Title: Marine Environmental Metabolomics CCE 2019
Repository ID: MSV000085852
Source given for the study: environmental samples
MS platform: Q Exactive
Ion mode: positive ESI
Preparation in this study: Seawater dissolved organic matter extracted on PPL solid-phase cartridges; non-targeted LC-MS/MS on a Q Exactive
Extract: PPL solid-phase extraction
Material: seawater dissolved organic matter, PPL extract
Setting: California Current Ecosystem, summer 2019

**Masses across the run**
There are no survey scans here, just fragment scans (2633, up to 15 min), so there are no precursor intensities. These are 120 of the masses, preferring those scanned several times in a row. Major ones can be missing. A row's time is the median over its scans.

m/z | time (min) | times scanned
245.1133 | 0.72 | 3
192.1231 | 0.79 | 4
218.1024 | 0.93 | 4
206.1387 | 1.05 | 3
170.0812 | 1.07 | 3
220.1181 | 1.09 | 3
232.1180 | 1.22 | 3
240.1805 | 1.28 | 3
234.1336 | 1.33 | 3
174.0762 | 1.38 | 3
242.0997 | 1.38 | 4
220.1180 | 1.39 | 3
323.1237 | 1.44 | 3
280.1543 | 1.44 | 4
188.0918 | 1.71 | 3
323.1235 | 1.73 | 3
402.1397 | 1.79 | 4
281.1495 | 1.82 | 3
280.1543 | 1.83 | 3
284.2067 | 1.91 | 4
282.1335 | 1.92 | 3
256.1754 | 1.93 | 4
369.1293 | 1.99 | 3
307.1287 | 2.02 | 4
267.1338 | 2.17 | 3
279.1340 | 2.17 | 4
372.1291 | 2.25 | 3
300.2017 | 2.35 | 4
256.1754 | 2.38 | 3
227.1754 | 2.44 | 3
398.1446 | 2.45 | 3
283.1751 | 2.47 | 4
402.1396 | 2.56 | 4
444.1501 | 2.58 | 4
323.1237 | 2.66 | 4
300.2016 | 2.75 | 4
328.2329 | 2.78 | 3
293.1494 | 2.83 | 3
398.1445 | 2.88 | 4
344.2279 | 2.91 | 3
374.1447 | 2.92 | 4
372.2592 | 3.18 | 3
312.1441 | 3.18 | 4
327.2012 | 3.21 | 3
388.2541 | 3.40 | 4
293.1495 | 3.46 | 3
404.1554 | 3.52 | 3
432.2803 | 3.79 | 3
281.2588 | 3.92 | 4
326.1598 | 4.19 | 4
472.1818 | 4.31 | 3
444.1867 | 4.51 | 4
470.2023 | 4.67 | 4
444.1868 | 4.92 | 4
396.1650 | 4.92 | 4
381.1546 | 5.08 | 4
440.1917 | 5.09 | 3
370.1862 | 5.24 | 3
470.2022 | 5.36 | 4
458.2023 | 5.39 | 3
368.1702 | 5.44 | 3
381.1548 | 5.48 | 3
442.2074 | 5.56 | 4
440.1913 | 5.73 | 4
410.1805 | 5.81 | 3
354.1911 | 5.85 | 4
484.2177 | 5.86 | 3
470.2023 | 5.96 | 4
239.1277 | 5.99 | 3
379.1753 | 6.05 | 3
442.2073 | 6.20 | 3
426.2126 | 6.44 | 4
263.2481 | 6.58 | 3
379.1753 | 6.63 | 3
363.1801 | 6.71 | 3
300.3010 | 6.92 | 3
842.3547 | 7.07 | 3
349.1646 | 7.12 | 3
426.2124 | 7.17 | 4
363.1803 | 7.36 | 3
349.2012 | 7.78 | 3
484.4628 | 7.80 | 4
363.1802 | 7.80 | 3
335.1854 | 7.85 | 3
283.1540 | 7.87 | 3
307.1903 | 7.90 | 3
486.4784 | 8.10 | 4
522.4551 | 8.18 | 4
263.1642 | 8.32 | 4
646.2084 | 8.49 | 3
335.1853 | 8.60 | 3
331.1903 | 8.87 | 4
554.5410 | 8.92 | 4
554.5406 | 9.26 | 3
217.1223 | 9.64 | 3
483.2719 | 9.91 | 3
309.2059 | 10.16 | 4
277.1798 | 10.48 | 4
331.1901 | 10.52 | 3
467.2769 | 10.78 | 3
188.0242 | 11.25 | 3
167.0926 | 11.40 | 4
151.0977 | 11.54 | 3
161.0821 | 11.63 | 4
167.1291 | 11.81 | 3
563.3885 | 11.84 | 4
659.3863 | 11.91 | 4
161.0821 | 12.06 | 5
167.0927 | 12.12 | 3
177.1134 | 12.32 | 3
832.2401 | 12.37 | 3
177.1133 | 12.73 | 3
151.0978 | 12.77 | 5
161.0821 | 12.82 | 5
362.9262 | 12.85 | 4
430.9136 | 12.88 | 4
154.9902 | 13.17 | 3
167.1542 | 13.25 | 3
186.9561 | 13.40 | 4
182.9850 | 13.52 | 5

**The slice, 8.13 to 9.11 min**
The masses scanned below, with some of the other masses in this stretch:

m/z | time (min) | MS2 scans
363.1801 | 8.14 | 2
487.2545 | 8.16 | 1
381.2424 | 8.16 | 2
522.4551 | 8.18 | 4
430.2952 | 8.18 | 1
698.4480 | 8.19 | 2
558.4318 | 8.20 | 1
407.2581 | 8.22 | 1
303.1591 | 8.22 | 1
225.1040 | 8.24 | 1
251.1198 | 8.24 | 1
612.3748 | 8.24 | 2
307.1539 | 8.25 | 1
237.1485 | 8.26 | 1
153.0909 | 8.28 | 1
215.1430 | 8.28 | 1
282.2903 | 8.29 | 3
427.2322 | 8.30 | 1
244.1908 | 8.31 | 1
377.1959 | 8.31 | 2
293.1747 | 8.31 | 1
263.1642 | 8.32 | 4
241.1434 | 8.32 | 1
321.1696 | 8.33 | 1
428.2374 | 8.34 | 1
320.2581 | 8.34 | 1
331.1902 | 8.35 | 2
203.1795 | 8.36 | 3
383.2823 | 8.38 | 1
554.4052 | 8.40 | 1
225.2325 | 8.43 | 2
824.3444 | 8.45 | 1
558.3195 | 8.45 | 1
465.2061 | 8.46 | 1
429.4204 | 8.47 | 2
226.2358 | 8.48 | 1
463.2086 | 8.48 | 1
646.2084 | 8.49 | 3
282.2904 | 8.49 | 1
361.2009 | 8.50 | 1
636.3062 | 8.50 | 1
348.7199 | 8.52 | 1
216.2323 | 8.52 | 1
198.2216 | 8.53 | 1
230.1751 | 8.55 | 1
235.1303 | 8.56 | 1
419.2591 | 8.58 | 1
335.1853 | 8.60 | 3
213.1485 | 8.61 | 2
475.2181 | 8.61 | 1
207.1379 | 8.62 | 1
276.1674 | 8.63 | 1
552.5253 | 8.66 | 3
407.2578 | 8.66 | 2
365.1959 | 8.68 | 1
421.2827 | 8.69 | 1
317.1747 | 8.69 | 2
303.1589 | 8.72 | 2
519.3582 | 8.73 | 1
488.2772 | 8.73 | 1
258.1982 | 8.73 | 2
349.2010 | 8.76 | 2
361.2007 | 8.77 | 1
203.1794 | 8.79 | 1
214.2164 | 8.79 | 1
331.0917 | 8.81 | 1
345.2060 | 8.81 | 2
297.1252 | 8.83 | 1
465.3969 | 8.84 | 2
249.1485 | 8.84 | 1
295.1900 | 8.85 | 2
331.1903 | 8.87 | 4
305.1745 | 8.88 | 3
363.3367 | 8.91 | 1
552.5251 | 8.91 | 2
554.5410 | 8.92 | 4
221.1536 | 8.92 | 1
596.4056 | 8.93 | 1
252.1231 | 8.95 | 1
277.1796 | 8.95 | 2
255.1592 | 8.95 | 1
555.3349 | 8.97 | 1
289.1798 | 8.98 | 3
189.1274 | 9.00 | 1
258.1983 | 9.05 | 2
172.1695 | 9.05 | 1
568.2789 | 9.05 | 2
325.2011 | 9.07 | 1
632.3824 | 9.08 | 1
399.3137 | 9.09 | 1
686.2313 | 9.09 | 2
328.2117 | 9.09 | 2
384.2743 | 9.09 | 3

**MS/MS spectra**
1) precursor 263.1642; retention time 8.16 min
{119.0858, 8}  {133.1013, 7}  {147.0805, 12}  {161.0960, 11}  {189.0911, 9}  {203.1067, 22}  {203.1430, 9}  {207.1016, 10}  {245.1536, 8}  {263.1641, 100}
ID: Composition C16H23O3+; not identified further. (p = 1.00).
Fragment ions: 119.0858: C9H11+ | 147.0805: C10H11O+ | 161.0960: C11H13O+ | 189.0911: C12H13O2+ | 203.1067: C13H15O2+ | 203.1430: C14H19O+ | 207.1016: C12H15O3+ | 245.1536: C16H21O2+ | 263.1641: C16H23O3+ precursor

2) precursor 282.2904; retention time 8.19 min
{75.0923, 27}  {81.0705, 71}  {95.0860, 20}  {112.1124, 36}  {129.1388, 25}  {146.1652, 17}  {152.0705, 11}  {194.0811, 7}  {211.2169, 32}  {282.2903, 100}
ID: Composition C17H36N3+; not identified further. (p = 1.00).
Fragment ions: 75.0923: C3H11N2+ | 81.0705: C6H9+ | 95.0860: C7H11+ | 112.1124: C7H14N+ | 129.1388: C7H17N2+ | 146.1652: C7H20N3+ | 211.2169: C13H27N2+ | 282.2903: C17H36N3+ precursor

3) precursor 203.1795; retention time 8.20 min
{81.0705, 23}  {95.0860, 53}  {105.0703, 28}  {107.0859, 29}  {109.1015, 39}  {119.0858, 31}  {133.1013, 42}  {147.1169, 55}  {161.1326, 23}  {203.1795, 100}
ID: Composition C15H23+; not identified further. (p = 1.00).
Fragment ions: 81.0705: C6H9+ | 95.0860: C7H11+ | 105.0703: C8H9+ | 107.0859: C8H11+ | 109.1015: C8H13+ | 119.0858: C9H11+ | 147.1169: C11H15+ | 161.1326: C12H17+ | 203.1795: C15H23+ precursor

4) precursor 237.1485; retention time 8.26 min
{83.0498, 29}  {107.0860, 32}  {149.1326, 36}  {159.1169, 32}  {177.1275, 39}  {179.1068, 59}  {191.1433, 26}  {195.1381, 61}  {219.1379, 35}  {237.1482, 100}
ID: C14H21O3+; most likely C14H20O3 as [M+H]+. No structure assigned. (p = 0.78).
Fragment ions: 83.0498: C5H7O+ | 107.0860: C8H11+ | 149.1326: C11H17+ | 159.1169: C12H15+ | 177.1275: C12H17O+ | 179.1068: C11H15O2+ | 191.1433: C13H19O+ | 195.1381: C12H19O2+ | 219.1379: C14H19O2+ | 237.1482: C14H21O3+ precursor

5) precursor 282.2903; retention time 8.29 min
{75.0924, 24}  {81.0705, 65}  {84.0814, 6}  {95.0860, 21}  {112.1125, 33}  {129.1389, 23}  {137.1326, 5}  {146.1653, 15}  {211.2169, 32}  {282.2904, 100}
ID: C17H36N3+; most likely C17H35N3 as [M+H]+. No structure assigned. (p = 0.99).
Possible structures for C17H35N3 [M+H]+ (probability): CC(C)=CCCC(C)=CCNCCCNCCCCN (in silico): 8% | CC(C)=CCCC(C)=CCNCCCCNCCCN (in silico): 6% | none of these: 86%
Fragment ions: 75.0924: C3H11N2+ | 81.0705: C6H9+ | 84.0814: C5H10N+ | 95.0860: C7H11+ | 112.1125: C7H14N+ | 129.1389: C7H17N2+ | 137.1326: C10H17+ | 146.1653: C7H20N3+ | 211.2169: C13H27N2+ | 282.2904: C17H36N3+ precursor

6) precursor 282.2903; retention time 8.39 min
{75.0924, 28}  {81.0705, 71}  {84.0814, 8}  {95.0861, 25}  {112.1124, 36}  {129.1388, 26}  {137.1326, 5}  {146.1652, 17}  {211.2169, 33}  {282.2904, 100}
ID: C17H36N3+; most likely C17H35N3 as [M+H]+. No structure assigned. (p = 0.99).
Possible structures for C17H35N3 [M+H]+ (probability): CC(C)=CCCC(C)=CCNCCCNCCCCN (in silico): 8% | CC(C)=CCCC(C)=CCNCCCCNCCCN (in silico): 6% | none of these: 86%
Fragment ions: 75.0924: C3H11N2+ | 81.0705: C6H9+ | 84.0814: C5H10N+ | 95.0861: C7H11+ | 112.1124: C7H14N+ | 129.1388: C7H17N2+ | 137.1326: C10H17+ | 146.1652: C7H20N3+ | 211.2169: C13H27N2+ | 282.2904: C17H36N3+ precursor

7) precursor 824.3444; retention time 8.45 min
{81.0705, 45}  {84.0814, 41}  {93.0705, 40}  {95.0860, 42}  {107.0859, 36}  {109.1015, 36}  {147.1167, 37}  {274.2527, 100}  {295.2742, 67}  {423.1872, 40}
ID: Small ions: 109.1015 C8H13+, 107.0859 C8H11+, 95.0860 C7H11+, 93.0705 C7H9+, 84.0814 C5H10N+, 81.0705 C6H9+. Formula: undetermined. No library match.

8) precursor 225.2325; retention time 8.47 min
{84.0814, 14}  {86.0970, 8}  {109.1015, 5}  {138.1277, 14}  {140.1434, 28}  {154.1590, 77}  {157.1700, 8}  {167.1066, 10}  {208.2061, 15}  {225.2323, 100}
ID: C14H29N2+; most likely C14H28N2 as [M+H]+. No structure assigned. (p = 0.92).
Fragment ions: 84.0814: C5H10N+ | 86.0970: C5H12N+ | 109.1015: C8H13+ | 138.1277: C9H16N+ | 140.1434: C9H18N+ | 154.1590: C10H20N+ | 157.1700: C9H21N2+ | 208.2061: C14H26N+ | 225.2323: C14H29N2+ precursor

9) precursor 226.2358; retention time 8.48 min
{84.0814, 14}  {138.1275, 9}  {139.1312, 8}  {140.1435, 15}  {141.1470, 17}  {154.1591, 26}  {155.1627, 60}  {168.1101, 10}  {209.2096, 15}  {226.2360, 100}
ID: Composition C14H29N2+; not identified further. What was isolated is the M+1 isotope of that ion.

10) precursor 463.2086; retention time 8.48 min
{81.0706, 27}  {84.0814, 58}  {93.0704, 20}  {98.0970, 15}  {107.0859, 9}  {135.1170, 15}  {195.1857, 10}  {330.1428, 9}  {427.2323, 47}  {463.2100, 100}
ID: Mass differences fit HCl to 427.2323. Small ions: 135.1170 C10H15+, 107.0859 C8H11+, 98.0970 C6H12N+, 93.0704 C7H9+, 84.0814 C5H10N+, 81.0706 C6H9+. Formula: undetermined. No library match.

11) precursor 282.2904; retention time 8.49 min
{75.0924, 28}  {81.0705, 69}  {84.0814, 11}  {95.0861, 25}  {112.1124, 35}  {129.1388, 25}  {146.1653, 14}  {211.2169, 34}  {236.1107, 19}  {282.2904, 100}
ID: C17H36N3+; most likely C17H35N3 as [M+H]+. No structure assigned. (p = 0.96).
Possible structures for C17H35N3 [M+H]+ (probability): CC(C)=CCCC(C)=CCNCCCNCCCCN (in silico): 8% | CC(C)=CCCC(C)=CCNCCCCNCCCN (in silico): 6% | none of these: 86%
Fragment ions: 75.0924: C3H11N2+ | 81.0705: C6H9+ | 84.0814: C5H10N+ | 95.0861: C7H11+ | 112.1124: C7H14N+ | 129.1388: C7H17N2+ | 146.1653: C7H20N3+ | 211.2169: C13H27N2+ | 282.2904: C17H36N3+ precursor

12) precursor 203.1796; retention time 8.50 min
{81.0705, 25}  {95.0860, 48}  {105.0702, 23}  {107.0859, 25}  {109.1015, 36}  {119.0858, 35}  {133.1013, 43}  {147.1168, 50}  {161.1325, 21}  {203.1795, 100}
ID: Composition C15H23+; not identified further. (p = 1.00).
Fragment ions: 81.0705: C6H9+ | 95.0860: C7H11+ | 105.0702: C8H9+ | 107.0859: C8H11+ | 109.1015: C8H13+ | 119.0858: C9H11+ | 147.1168: C11H15+ | 161.1325: C12H17+ | 203.1795: C15H23+ precursor

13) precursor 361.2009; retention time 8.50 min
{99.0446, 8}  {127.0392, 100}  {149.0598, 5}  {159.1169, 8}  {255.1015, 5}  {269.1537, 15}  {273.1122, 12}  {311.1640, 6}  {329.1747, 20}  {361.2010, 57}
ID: Composition C21H29O5+; not identified further. (p = 0.98).
Fragment ions: 99.0446: C5H7O2+ | 127.0392: C6H7O3+ | 149.0598: C9H9O2+ | 159.1169: C12H15+ | 269.1537: C18H21O2+ | 273.1122: C16H17O4+ | 329.1747: C20H25O4+ | 361.2010: C21H29O5+ precursor

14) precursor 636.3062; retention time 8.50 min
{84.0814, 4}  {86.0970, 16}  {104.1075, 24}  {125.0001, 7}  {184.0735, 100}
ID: Small ions: 104.1075 C5H14NO+, 86.0970 C5H12N+. Formula: undetermined. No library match.

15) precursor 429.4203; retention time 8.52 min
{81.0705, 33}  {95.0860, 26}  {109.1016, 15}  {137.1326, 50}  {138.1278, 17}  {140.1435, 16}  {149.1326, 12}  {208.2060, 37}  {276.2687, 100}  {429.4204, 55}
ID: [M+H]+ of C29H52N2; a weak lead is CC(C)=CCNCCCCN(CC=C(C)C)CC1C(C)=CCC2C(C)(C)CCCC12C or something close to it. (p = 0.51).
Possible structures for C29H52N2 [M+H]+ (probability): CC(C)=CCNCCCCN(CC=C(C)C)CC1C(C)=CCC2C(C)(C)CCCC12C: 19% | CC(C)=CCCC(C)=CCCC(C)=CCNCCCCNCC=C(C)CCC=C(C)C (in silico): 10% | none of these: 71%
Fragment ions: 81.0705: C6H9+ | 95.0860: C7H11+ | 109.1016: C8H13+ | 137.1326: C10H17+ | 138.1278: C9H16N+ | 140.1435: C9H18N+ | 149.1326: C11H17+ | 208.2060: C14H26N+ | 276.2687: C19H34N+ | 429.4204: C29H53N2+ precursor

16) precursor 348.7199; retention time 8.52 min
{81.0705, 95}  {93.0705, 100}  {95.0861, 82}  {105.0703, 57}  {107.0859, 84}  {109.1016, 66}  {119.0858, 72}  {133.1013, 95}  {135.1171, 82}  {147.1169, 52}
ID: Small ions: 147.1169 C11H15+, 135.1171 C10H15+, 119.0858 C9H11+, 109.1016 C8H13+, 107.0859 C8H11+, 105.0703 C8H9+, 95.0861 C7H11+, 93.0705 C7H9+, 81.0705 C6H9+. Formula: undetermined. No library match.

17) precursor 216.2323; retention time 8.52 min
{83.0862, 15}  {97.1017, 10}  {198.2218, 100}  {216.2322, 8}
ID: A weak lead: SPB 13:0;O, C13H29NO, [M+H]+. (p = 0.59).
Fragment ions: 83.0862: C6H11+ | 97.1017: C7H13+ | 198.2218: C13H28N+ | 216.2322: C13H30NO+ precursor

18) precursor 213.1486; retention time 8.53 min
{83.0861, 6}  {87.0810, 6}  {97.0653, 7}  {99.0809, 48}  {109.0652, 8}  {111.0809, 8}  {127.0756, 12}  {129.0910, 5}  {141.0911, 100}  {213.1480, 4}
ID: Composition C12H21O3+; not identified further. (p = 1.00).
Fragment ions: 83.0861: C6H11+ | 87.0810: C5H11O+ | 97.0653: C6H9O+ | 99.0809: C6H11O+ | 109.0652: C7H9O+ | 111.0809: C7H11O+ | 127.0756: C7H11O2+ | 129.0910: C7H13O2+ | 141.0911: C8H13O2+ | 213.1480: C12H21O3+ precursor

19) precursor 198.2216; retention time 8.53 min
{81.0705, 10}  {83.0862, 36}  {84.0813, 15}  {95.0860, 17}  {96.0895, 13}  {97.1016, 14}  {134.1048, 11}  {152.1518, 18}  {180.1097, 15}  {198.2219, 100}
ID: C13H28N+; most likely C13H27N as [M+H]+. No structure assigned.

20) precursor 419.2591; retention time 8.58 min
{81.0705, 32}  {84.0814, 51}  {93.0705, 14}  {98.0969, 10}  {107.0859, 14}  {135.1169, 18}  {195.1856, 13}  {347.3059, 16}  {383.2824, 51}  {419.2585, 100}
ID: Mass differences fit HCl to 383.2824. Small ions: 135.1169 C10H15+, 107.0859 C8H11+, 98.0969 C6H12N+, 93.0705 C7H9+, 84.0814 C5H10N+, 81.0705 C6H9+. Formula: undetermined. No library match.

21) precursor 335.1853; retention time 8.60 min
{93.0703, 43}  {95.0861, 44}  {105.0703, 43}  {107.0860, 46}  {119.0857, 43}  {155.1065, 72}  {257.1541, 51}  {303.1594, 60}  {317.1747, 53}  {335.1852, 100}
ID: Composition C19H27O5+; not identified further. (p = 1.00).
Fragment ions: 93.0703: C7H9+ | 95.0861: C7H11+ | 105.0703: C8H9+ | 107.0860: C8H11+ | 119.0857: C9H11+ | 155.1065: C9H15O2+ | 257.1541: C17H21O2+ | 303.1594: C18H23O4+ | 335.1852: C19H27O5+ precursor

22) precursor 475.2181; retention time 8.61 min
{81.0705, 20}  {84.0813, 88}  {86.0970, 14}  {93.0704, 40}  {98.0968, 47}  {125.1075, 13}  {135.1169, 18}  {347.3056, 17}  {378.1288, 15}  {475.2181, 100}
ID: Small ions: 135.1169 C10H15+, 125.1075 C7H13N2+, 98.0968 C6H12N+, 93.0704 C7H9+, 86.0970 C5H12N+, 84.0813 C5H10N+, 81.0705 C6H9+. Formula: undetermined. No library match.

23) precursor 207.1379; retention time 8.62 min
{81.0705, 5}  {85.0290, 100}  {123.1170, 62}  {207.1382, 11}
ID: Composition C13H19O2+; not identified further. (p = 1.00).
Fragment ions: 81.0705: C6H9+ | 85.0290: C4H5O2+ | 123.1170: C9H15+ | 207.1382: C13H19O2+ precursor

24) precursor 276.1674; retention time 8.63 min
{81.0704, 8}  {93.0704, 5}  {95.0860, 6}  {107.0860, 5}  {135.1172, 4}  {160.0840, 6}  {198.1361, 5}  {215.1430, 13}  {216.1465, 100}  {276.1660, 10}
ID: Composition C17H23O3+; not identified further. What was isolated is the M+1 isotope of that ion.

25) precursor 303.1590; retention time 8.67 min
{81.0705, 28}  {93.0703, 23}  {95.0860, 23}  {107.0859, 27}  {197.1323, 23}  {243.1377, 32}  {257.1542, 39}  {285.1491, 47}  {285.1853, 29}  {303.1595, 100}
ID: Composition C18H23O4+; not identified further. (p = 1.00).
Fragment ions: 81.0705: C6H9+ | 93.0703: C7H9+ | 95.0860: C7H11+ | 107.0859: C8H11+ | 197.1323: C15H17+ | 243.1377: C16H19O2+ | 257.1542: C17H21O2+ | 285.1491: C18H21O3+ | 303.1595: C18H23O4+ precursor

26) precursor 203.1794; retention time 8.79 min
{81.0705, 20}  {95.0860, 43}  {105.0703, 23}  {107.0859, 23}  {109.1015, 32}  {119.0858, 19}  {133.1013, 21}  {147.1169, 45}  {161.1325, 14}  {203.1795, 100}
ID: Composition C15H23+; not identified further. (p = 1.00).
Fragment ions: 81.0705: C6H9+ | 95.0860: C7H11+ | 105.0703: C8H9+ | 107.0859: C8H11+ | 109.1015: C8H13+ | 119.0858: C9H11+ | 147.1169: C11H15+ | 161.1325: C12H17+ | 203.1795: C15H23+ precursor

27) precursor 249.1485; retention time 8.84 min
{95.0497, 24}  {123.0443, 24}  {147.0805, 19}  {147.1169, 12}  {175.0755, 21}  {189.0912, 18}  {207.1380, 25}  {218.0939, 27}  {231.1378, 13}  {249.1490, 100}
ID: Composition C15H21O3+; not identified further. (p = 1.00).
Fragment ions: 95.0497: C6H7O+ | 123.0443: C7H7O2+ | 147.0805: C10H11O+ | 147.1169: C11H15+ | 175.0755: C11H11O2+ | 189.0912: C12H13O2+ | 207.1380: C13H19O2+ | 231.1378: C15H19O2+ | 249.1490: C15H21O3+ precursor

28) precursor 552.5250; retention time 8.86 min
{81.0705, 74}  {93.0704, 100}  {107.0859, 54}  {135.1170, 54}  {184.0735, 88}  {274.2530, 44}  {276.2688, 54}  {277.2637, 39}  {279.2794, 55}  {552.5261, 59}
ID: Small ions: 135.1170 C10H15+, 107.0859 C8H11+, 93.0704 C7H9+, 81.0705 C6H9+. Formula: undetermined. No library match.

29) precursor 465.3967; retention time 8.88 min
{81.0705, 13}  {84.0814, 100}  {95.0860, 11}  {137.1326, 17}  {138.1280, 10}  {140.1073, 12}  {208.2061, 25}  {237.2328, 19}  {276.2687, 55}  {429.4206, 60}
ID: Mass differences fit HCl to 429.4206. Small ions: 140.1073 C8H14NO+, 138.1280 C9H16N+, 137.1326 C10H17+, 95.0860 C7H11+, 84.0814 C5H10N+, 81.0705 C6H9+. Formula: undetermined. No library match.

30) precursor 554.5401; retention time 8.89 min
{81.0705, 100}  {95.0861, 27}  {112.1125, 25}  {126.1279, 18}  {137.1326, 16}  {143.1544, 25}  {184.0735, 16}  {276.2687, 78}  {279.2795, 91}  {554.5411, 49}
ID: Ion formula probably C37H68N3+. (p = 0.57).
Fragment ions: 81.0705: C6H9+ | 95.0861: C7H11+ | 112.1125: C7H14N+ | 126.1279: C8H16N+ | 137.1326: C10H17+ | 143.1544: C8H19N2+ | 276.2687: C19H34N+ | 279.2795: C18H35N2+ | 554.5411: C37H68N3+ precursor

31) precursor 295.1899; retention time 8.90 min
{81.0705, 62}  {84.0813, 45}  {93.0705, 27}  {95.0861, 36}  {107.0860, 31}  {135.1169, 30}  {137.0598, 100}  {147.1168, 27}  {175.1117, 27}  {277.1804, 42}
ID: Mass differences fit H2O to 277.1804. Small ions: 147.1168 C11H15+, 135.1169 C10H15+, 107.0860 C8H11+, 95.0861 C7H11+, 93.0705 C7H9+, 84.0813 C5H10N+, 81.0705 C6H9+. Formula: undetermined. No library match.

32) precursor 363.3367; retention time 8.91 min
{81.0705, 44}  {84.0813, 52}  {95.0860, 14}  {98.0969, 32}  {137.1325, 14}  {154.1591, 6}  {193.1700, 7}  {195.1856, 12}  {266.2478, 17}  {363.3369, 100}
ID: Ion formula probably C23H43N2O+. (p = 0.59).
Fragment ions: 81.0705: C6H9+ | 84.0813: C5H10N+ | 95.0860: C7H11+ | 98.0969: C6H12N+ | 137.1325: C10H17+ | 154.1591: C10H20N+ | 193.1700: C12H21N2+ | 195.1856: C12H23N2+ | 266.2478: C17H32NO+ | 363.3369: C23H43N2O+ precursor

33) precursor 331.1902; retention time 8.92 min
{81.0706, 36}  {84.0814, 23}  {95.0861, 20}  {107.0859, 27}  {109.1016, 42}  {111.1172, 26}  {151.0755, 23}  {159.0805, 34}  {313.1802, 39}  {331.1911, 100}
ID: Mass differences fit H2O to 313.1802. Small ions: 159.0805 C11H11O+, 111.1172 C8H15+, 109.1016 C8H13+, 107.0859 C8H11+, 95.0861 C7H11+, 84.0814 C5H10N+, 81.0706 C6H9+. Formula: undetermined. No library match.

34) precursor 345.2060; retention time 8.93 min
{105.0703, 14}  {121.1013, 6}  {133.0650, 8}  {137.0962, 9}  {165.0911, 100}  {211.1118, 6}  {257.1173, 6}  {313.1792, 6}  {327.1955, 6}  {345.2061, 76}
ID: Composition C21H29O4+; not identified further. (p = 1.00).
Fragment ions: 105.0703: C8H9+ | 121.1013: C9H13+ | 133.0650: C9H9O+ | 137.0962: C9H13O+ | 165.0911: C10H13O2+ | 211.1118: C15H15O+ | 257.1173: C16H17O3+ | 327.1955: C21H27O3+ | 345.2061: C21H29O4+ precursor

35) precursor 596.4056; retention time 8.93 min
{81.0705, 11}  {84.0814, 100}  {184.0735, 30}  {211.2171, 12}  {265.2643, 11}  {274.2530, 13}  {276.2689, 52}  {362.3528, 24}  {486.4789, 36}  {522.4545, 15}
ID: Small ions: 84.0814 C5H10N+, 81.0705 C6H9+. Formula: undetermined. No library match.

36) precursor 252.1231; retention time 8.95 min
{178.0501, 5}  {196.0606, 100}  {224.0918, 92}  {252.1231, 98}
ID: Likely CCOC(=O)c1cc(C(=O)OCC)c(C)nc1C (C13H17NO4, [M+H]+). (p = 0.73). Class: Pyridines and derivatives.
Possible structures for C13H17NO4 [M+H]+ (probability): CCOC(=O)c1cc(C(=O)OCC)c(C)nc1C: 73% | diethyl 2-ethylpyridine-3,5-dicarboxylate, CCOC(=O)c1cnc(CC)c(C(=O)OCC)c1: 8% | none of these: 19%
Fragment ions: 178.0501: C9H8NO3+ | 196.0606: C9H10NO4+ | 224.0918: C11H14NO4+ | 252.1231: C13H18NO4+ precursor

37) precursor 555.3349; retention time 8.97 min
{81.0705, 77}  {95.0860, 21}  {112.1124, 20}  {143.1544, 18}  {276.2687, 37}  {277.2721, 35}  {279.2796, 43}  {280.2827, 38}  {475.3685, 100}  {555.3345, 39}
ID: Small ions: 143.1544 C8H19N2+, 112.1124 C7H14N+, 95.0860 C7H11+, 81.0705 C6H9+. Formula: undetermined. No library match.

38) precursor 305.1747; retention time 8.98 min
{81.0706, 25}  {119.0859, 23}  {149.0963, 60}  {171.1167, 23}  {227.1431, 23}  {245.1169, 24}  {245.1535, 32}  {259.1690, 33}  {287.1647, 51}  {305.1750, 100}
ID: Composition C18H25O4+; not identified further. (p = 1.00).
Fragment ions: 81.0706: C6H9+ | 119.0859: C9H11+ | 149.0963: C10H13O+ | 171.1167: C13H15+ | 227.1431: C16H19O+ | 245.1535: C16H21O2+ | 287.1647: C18H23O3+ | 305.1750: C18H25O4+ precursor

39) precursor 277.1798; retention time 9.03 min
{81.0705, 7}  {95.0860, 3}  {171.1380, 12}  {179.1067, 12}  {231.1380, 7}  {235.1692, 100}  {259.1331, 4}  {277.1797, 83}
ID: Composition C17H25O3+; not identified further. (p = 0.99).
Possible structures for C17H24O3 [M+H]+ (probability): (3,6-ditert-butyl-2-formylphenyl) acetate, CC(=O)Oc1c(C(C)(C)C)ccc(C(C)(C)C)c1C=O: 9% | (2,6-ditert-butyl-4-formylphenyl) acetate, CC(=O)Oc1c(C(C)(C)C)cc(C=O)cc1C(C)(C)C: 4% | CC(=O)OC=C1C=C(C(C)(C)C)C(=O)C(C(C)(C)C)=C1: 3% | none of these: 84%
Fragment ions: 81.0705: C6H9+ | 171.1380: C10H19O2+ | 179.1067: C11H15O2+ | 231.1380: C15H19O2+ | 235.1692: C15H23O2+ | 277.1797: C17H25O3+ precursor

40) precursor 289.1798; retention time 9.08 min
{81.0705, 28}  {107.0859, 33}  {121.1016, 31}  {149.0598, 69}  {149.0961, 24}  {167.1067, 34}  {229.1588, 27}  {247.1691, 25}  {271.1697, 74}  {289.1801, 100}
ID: Composition C18H25O3+; not identified further. (p = 0.99).
Fragment ions: 81.0705: C6H9+ | 107.0859: C8H11+ | 121.1016: C9H13+ | 149.0598: C9H9O2+ | 149.0961: C10H13O+ | 167.1067: C10H15O2+ | 229.1588: C16H21O+ | 247.1691: C16H23O2+ | 271.1697: C18H23O2+ | 289.1801: C18H25O3+ precursor

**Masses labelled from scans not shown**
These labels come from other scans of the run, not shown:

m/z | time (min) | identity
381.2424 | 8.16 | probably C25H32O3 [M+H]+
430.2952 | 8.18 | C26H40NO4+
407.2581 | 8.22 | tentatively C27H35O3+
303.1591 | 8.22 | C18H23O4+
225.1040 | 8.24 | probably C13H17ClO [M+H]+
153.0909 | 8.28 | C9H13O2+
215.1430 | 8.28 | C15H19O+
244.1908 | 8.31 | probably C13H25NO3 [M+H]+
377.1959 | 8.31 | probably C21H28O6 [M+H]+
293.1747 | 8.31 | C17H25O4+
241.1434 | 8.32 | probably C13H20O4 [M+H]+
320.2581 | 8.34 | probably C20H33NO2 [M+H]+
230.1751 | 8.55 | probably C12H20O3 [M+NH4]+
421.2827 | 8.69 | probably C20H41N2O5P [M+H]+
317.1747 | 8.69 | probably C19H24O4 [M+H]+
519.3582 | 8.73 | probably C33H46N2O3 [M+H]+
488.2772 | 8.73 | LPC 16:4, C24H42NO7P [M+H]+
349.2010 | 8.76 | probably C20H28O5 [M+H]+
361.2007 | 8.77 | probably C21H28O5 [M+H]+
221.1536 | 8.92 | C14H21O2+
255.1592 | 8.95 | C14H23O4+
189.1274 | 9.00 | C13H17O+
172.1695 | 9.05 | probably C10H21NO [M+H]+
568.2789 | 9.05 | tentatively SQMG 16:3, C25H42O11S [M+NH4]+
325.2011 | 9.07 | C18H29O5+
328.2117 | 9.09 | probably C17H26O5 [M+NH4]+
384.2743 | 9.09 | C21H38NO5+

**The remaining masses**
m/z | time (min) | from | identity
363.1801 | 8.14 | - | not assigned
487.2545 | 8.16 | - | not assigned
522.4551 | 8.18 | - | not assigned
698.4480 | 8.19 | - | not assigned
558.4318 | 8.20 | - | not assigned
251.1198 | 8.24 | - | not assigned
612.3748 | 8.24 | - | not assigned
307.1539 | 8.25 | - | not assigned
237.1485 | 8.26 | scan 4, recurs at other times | probably C14H20O3 [M+H]+ (perhaps background, or a peak's tail)
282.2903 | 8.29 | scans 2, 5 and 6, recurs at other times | probably C17H35N3 [M+H]+ (perhaps background, or a peak's tail)
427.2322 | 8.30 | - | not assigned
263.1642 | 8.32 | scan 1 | C16H23O3+
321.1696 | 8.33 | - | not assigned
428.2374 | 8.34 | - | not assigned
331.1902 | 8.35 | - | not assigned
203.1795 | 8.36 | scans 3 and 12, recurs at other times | C15H23+ (perhaps background, or a peak's tail)
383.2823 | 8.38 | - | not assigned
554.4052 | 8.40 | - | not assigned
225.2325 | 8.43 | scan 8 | probably C14H28N2 [M+H]+
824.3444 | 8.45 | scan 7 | not assigned
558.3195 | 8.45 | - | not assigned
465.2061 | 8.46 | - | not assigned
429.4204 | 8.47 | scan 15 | tentatively CC(C)=CCNCCCCN(CC=C(C)C)CC1C(C)=CCC2C(C)(C)CCCC12C or an isomer, C29H52N2 [M+H]+
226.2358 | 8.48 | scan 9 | perhaps an isotope peak of C14H29N2+
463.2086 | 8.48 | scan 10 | not assigned
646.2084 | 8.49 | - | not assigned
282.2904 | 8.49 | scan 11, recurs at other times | probably C17H35N3 [M+H]+ (perhaps background, or a peak's tail)
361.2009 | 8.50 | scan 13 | C21H29O5+
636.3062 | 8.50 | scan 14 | not assigned
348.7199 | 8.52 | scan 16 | not assigned
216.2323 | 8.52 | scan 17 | tentatively SPB 13:0;O, C13H29NO [M+H]+
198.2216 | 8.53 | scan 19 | probably C13H27N [M+H]+
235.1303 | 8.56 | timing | probably [M+Na]+ of the molecule that gives 230.1751 (C12H20O3)
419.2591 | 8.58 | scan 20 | not assigned
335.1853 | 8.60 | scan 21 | C19H27O5+
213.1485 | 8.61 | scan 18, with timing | probably [M+H]+ of the molecule that gives 230.1751 (C12H20O3)
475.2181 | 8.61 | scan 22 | not assigned
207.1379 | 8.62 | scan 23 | C13H19O2+
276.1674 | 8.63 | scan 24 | perhaps an isotope peak of C17H23O3+
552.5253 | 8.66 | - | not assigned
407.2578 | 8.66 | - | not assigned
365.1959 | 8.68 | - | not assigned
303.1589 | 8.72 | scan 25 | C18H23O4+
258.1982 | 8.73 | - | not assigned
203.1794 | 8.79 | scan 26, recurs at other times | C15H23+ (perhaps background, or a peak's tail)
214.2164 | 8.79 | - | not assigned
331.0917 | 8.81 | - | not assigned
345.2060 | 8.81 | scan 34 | C21H29O4+
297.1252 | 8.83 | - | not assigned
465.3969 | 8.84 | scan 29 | not assigned
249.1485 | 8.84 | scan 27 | C15H21O3+
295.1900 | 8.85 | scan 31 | not assigned
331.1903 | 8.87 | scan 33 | not assigned
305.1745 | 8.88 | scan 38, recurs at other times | C18H25O4+ (perhaps background, or a peak's tail)
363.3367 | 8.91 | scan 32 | tentatively C23H43N2O+
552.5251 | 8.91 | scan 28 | not assigned
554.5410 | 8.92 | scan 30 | tentatively C37H68N3+
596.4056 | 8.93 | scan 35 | not assigned
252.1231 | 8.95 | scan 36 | likely CCOC(=O)c1cc(C(=O)OCC)c(C)nc1C, C13H17NO4 [M+H]+
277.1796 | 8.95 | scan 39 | C17H25O3+
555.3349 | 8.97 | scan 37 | not assigned
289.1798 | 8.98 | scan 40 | C18H25O3+
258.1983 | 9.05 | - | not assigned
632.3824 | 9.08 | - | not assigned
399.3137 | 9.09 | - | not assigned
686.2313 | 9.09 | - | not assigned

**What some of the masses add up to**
- At 8.55 min, 3 masses probably come from one molecule, C12H20O3: 230.1751 [M+NH4]+, 213.1485 [M+H]+ and 235.1303 [M+Na]+.